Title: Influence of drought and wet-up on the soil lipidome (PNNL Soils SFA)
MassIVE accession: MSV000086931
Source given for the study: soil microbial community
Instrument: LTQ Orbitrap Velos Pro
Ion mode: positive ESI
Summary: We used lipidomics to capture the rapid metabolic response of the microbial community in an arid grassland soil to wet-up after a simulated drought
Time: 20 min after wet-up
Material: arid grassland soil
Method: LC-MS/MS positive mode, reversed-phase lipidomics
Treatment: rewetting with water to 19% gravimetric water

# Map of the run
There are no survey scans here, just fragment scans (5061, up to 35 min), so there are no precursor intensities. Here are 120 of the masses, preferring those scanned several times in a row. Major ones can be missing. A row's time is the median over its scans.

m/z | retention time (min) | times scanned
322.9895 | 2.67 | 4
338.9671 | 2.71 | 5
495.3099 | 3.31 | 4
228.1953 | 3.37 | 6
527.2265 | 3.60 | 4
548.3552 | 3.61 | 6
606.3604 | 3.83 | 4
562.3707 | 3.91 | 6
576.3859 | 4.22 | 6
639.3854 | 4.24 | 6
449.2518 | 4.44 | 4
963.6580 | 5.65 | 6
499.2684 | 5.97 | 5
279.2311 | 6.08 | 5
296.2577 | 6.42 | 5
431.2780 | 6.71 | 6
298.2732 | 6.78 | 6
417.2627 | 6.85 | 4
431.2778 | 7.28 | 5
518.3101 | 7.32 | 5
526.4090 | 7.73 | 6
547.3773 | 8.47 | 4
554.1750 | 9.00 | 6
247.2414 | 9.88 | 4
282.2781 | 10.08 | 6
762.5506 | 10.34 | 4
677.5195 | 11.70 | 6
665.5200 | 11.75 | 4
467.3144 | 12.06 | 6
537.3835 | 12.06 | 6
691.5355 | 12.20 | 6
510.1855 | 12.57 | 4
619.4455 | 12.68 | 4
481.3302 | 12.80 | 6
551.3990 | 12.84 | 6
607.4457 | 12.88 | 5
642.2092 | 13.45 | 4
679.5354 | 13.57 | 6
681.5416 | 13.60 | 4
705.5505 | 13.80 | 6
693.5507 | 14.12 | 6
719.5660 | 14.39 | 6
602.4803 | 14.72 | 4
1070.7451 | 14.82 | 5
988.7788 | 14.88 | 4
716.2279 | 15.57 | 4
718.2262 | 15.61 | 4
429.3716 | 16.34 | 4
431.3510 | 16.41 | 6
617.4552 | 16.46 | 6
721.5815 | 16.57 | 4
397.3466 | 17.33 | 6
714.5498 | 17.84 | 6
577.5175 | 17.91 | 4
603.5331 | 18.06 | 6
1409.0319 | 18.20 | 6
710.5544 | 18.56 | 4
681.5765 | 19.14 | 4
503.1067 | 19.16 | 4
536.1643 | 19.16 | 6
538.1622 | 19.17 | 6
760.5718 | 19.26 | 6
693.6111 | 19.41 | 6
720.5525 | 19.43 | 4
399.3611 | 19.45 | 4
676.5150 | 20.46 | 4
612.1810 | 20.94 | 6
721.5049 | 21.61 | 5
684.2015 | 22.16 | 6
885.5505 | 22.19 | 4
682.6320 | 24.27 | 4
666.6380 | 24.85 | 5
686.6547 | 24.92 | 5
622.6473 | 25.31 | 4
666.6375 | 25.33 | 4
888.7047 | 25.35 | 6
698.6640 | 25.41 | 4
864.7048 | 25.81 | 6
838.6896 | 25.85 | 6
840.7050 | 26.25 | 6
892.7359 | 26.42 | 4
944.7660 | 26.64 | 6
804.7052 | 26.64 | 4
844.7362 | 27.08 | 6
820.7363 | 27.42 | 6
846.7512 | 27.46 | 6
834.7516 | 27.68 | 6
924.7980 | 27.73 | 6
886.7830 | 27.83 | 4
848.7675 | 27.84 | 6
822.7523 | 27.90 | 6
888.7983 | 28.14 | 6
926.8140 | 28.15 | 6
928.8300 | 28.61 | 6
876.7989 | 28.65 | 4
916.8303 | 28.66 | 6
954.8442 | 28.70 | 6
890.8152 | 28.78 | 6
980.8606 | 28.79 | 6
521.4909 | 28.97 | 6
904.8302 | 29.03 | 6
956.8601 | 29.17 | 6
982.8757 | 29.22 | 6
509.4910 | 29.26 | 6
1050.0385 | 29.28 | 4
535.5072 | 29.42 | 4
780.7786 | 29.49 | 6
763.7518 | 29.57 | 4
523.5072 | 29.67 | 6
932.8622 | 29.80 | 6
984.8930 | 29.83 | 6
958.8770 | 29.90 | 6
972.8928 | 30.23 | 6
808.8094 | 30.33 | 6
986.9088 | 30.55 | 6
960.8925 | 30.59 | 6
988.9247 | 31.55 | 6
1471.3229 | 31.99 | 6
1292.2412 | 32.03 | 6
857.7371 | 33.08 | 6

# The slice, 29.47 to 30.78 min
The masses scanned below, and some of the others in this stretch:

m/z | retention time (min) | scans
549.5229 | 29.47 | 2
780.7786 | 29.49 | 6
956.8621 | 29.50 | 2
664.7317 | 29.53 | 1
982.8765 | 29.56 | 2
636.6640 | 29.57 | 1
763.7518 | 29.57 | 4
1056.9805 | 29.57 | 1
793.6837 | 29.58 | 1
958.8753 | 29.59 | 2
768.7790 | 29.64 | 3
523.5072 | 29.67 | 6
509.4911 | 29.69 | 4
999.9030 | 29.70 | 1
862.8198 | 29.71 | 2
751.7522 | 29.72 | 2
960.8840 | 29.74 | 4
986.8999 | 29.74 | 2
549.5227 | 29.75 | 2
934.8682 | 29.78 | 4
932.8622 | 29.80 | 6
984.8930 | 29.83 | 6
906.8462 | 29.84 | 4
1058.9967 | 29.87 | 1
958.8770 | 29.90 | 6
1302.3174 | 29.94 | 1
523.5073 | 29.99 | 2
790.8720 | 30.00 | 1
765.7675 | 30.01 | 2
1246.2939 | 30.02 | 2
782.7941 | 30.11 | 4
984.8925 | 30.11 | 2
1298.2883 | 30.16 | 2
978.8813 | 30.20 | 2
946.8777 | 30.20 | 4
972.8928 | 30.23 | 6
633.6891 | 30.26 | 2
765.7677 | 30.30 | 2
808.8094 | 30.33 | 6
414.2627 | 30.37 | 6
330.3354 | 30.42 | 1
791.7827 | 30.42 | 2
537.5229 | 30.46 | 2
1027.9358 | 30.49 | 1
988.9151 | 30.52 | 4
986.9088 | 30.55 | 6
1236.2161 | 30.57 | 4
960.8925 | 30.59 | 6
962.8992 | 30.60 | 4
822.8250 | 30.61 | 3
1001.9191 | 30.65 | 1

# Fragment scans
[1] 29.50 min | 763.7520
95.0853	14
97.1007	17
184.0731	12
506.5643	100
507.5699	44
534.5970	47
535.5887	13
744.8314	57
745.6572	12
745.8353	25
Ion formula probably C50H99O4+. A better scan would help confirm this.

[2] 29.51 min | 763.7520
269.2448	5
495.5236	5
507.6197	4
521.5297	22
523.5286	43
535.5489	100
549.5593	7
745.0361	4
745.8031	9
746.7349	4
Ion formula probably C50H99O4+.

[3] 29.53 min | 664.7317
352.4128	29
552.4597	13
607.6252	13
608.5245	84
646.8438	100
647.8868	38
Reads as inorganic or metal-containing ion.

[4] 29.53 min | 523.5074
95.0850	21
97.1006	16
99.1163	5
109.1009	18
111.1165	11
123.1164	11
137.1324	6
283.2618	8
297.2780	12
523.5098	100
Ion formula probably C34H67O3+. A better scan would help confirm this.
Assigned peaks:
- 523.5098: precursor
- 297.2780: C19H37O2+
- 283.2618: C18H35O2+
- 137.1324: C10H17+
- 123.1164: C9H15+
- 111.1165: C8H15+
- 109.1009: C8H13+
- 99.1163: C7H15+
- 97.1006: C7H13+
- 95.0850: C7H11+

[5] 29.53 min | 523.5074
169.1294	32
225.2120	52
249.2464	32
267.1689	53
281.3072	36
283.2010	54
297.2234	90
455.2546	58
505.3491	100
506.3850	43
Ion formula probably C34H67O3+. A better scan would help confirm this.

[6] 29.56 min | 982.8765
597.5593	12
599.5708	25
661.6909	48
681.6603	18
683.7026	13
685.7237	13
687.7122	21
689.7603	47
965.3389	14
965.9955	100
Ion formula probably C63H116NO6+.

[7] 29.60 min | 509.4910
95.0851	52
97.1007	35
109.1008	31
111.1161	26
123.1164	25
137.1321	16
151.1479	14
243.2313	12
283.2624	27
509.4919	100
Ion formula probably C33H65O3+.
Assigned peaks:
- 509.4919: precursor
- 283.2624: C18H35O2+
- 243.2313: C15H31O2+
- 151.1479: C11H19+
- 137.1321: C10H17+
- 123.1164: C9H15+
- 111.1161: C8H15+
- 109.1008: C8H13+
- 97.1007: C7H13+
- 95.0851: C7H11+

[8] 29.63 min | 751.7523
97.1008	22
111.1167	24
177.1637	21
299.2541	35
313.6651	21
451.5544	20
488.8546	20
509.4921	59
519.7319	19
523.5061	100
Ion formula probably C49H99O4+.
Assigned peaks:
- 523.5061: C34H67O3+
- 509.4921: C33H65O3+
- 177.1637: C13H21+
- 111.1167: C8H15+
- 97.1008: C7H13+

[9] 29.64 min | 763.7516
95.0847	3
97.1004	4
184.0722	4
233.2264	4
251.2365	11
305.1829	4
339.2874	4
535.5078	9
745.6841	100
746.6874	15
Ion formula probably C50H99O4+. A better scan would help confirm this.

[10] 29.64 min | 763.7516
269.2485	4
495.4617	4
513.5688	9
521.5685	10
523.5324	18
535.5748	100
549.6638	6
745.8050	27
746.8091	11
Ion formula probably C50H99O4+. A better scan would help confirm this. Much of the strong signal is not assigned to this ion.

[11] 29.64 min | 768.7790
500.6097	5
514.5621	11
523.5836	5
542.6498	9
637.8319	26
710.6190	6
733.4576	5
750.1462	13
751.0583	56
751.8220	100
Ion formula probably C49H102NO4+. Another ion of the same compound would help confirm this.

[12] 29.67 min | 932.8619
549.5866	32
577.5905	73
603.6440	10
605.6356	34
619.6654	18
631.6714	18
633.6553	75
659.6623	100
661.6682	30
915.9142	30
Ion formula probably C59H114NO6+.

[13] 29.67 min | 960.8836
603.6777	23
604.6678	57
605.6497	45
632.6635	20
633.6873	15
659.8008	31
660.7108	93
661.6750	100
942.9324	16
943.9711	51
Ion formula probably C61H116NO6+. What was isolated is the M+2 isotope of that ion.

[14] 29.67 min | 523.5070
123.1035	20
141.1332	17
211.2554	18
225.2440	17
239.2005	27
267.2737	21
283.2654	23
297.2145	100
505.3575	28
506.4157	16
Ion formula probably C34H67O3+. A better scan would help confirm this.

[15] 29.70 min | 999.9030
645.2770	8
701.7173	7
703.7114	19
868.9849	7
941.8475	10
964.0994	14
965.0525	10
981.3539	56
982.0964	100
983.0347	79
Ion formula probably C63H119N2O6+. Another ion of the same compound would help confirm this.

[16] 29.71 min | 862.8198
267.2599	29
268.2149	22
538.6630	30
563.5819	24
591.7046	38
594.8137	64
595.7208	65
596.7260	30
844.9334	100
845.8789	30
Ion formula probably C55H108NO5+. A better scan would help confirm this.

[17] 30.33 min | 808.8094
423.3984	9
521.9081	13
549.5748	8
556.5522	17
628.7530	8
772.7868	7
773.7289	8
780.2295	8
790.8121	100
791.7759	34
Ion formula probably C52H106NO4+. A better scan would help confirm this.

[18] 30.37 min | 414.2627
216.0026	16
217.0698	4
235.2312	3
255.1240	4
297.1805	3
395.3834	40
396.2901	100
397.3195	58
Ion formula C25H36NO4+; adduct and structure open. A better scan would help confirm this. Much of the strong signal is not assigned to this ion.

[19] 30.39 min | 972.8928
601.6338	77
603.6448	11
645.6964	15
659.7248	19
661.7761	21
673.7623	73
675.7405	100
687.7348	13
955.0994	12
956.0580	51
Ion formula probably C62H118NO6+.

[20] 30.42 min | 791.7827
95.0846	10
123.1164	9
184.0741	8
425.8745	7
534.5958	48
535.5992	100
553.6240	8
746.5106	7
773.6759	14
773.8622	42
Ion formula probably C52H103O4+. Another ion of the same compound would help confirm this.

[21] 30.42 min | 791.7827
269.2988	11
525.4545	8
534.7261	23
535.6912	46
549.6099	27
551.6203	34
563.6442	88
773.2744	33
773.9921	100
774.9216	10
Ion formula probably C52H103O4+. Another ion of the same compound would help confirm this.

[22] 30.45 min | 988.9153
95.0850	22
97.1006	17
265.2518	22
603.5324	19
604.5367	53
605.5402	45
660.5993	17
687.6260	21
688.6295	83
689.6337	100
Ion formula probably C63H120NO6+. What was isolated is the M+2 isotope of that ion.

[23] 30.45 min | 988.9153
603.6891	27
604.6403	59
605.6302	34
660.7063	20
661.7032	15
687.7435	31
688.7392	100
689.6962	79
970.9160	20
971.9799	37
Ion formula probably C63H120NO6+. What was isolated is the M+2 isotope of that ion.

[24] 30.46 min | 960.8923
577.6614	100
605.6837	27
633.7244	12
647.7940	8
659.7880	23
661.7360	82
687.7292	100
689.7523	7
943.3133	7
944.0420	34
Ion formula probably C61H118NO6+.

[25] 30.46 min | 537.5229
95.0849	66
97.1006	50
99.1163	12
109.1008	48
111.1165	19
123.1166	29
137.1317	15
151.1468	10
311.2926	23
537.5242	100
Ranked ion formulas (unconfirmed): C35H69O3+, score 0.86. If right, neutral C35H68O3, [M+H]+. Assuming C35H69O3+: fragments: 311.2926 C20H39O2+, 151.1468 C11H19+, 137.1317 C10H17+, 123.1166 C9H15+, 111.1165 C8H15+, 109.1008 C8H13+, 99.1163 C7H15+, 97.1006 C7H13+, 95.0849 C7H11+.

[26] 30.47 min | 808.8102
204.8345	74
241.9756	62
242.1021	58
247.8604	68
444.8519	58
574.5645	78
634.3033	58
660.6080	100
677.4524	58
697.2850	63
Ion formula probably C52H106NO4+. A better scan would help confirm this.

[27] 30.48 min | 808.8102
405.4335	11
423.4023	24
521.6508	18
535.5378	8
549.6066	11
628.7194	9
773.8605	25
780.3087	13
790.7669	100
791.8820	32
Ion formula probably C52H106NO4+. A better scan would help confirm this.

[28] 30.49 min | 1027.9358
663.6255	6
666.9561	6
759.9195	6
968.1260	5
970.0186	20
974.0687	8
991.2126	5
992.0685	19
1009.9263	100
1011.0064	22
Ion formula probably C65H123N2O6+. Another ion of the same compound would help confirm this.
Assigned peaks:
- 1009.9263: C65H121N2O5+
- 663.6255: C43H83O4+

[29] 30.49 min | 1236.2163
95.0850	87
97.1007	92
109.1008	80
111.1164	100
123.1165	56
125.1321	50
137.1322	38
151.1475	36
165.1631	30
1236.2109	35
Fragments with one fitting formula: 165.1631 C12H21+, 151.1475 C11H19+, 137.1322 C10H17+, 125.1321 C9H17+, 123.1165 C9H15+, 111.1164 C8H15+, 109.1008 C8H13+, 97.1007 C7H13+, 95.0850 C7H11+.

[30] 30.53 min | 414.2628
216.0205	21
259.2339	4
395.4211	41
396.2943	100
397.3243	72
Ion formula C25H36NO4+; adduct and structure open. A better scan would help confirm this. Much of the strong signal is not assigned to this ion.

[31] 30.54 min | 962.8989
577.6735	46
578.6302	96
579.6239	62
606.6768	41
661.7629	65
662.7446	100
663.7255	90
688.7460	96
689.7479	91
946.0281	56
Ion formula C61H118NO6+; adduct and structure open. What was isolated is the M+2 isotope of that ion.

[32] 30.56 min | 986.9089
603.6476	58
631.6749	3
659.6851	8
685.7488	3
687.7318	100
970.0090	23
Ion formula probably C63H120NO6+. A better scan would help confirm this.

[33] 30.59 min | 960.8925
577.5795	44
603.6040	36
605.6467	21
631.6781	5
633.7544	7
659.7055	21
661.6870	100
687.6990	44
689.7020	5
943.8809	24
Ion formula probably C61H118NO6+.
Assigned peaks:
- 687.6990: C47H91O2+
- 659.7055: C46H91O+
- 603.6040: C41H79O2+

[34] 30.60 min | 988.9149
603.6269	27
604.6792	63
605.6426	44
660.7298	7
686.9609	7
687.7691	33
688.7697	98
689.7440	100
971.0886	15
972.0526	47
Ion formula probably C63H120NO6+. What was isolated is the M+2 isotope of that ion.

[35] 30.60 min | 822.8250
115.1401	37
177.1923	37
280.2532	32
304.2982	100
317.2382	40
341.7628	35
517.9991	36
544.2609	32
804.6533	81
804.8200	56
Likely the lipid Cer 53:0;O3 (C53H107NO4, [M+H]+).

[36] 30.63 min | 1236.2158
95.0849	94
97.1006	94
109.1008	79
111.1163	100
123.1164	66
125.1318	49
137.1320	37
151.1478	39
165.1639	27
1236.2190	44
Fragments with one fitting formula: 165.1639 C12H21+, 151.1478 C11H19+, 137.1320 C10H17+, 125.1318 C9H17+, 123.1164 C9H15+, 111.1163 C8H15+, 109.1008 C8H13+, 97.1006 C7H13+, 95.0849 C7H11+.

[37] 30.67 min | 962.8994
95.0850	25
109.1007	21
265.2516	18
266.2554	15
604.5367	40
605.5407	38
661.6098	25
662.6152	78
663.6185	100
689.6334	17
Ion formula probably C61H118NO6+. What was isolated is the M+2 isotope of that ion.

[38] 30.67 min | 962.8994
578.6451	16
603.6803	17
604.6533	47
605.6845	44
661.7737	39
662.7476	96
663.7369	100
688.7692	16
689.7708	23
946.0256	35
Ion formula probably C61H118NO6+. What was isolated is the M+2 isotope of that ion.

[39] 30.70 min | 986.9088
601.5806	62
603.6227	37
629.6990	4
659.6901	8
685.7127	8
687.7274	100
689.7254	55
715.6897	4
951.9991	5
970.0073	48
Ion formula probably C63H120NO6+.

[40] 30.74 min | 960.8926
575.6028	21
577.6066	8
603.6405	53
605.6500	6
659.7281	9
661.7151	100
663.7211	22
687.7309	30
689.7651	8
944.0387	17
Ion formula probably C61H118NO6+.

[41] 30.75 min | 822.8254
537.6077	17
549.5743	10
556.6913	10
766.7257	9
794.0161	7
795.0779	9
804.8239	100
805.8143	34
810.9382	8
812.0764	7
Ion formula probably C53H108NO4+.

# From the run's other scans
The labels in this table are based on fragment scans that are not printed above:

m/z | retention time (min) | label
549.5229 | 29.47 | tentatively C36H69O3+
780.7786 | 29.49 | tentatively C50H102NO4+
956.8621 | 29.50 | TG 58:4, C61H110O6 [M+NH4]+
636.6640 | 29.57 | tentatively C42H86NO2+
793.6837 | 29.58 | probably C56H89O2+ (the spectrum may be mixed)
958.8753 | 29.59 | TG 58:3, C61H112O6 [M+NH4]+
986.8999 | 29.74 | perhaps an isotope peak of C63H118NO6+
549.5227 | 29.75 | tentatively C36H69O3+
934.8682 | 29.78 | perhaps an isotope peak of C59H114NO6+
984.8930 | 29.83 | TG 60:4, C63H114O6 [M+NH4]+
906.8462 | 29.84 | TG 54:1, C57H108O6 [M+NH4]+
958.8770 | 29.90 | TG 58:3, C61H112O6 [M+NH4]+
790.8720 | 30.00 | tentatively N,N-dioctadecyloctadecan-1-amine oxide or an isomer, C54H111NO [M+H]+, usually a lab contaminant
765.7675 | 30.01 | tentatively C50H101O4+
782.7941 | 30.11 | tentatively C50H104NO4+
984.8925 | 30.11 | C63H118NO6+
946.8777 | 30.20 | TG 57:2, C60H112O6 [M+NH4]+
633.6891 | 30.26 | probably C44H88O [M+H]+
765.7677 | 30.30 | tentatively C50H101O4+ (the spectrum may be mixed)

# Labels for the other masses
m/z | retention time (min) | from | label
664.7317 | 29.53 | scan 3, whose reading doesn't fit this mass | unknown
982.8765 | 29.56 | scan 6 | tentatively C63H116NO6+
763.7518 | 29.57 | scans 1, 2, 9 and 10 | tentatively C50H99O4+
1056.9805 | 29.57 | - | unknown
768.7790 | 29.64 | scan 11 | tentatively C49H102NO4+
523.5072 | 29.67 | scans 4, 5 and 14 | tentatively C34H67O3+
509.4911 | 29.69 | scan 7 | tentatively C33H65O3+
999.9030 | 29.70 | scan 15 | tentatively C63H119N2O6+
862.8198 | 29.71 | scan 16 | tentatively C55H108NO5+
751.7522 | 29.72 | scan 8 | tentatively C49H99O4+
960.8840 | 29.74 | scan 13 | perhaps an isotope peak of C61H116NO6+
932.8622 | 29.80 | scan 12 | tentatively C59H114NO6+
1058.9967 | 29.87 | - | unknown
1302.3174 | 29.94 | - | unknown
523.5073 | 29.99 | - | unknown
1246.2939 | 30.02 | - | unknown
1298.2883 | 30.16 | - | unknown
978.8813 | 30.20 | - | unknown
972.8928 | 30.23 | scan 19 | tentatively C62H118NO6+
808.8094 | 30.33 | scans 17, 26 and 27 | tentatively C52H106NO4+
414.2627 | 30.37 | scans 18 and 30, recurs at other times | probably C25H36NO4+ (the spectrum may be mixed) (perhaps background, or a peak's tail)
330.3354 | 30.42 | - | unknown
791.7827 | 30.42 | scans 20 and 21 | tentatively C52H103O4+
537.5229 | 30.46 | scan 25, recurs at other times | unknown (perhaps background, or a peak's tail)
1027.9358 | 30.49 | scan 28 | tentatively C65H123N2O6+
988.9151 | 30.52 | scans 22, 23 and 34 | perhaps an isotope peak of C63H120NO6+
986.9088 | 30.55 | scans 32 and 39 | tentatively C63H120NO6+
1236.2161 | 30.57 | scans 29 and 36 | unknown
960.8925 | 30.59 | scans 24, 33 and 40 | tentatively C61H118NO6+
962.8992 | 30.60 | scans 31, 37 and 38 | perhaps an isotope peak of C61H118NO6+
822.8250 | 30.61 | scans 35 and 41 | likely Cer 53:0;O3, C53H107NO4 [M+H]+
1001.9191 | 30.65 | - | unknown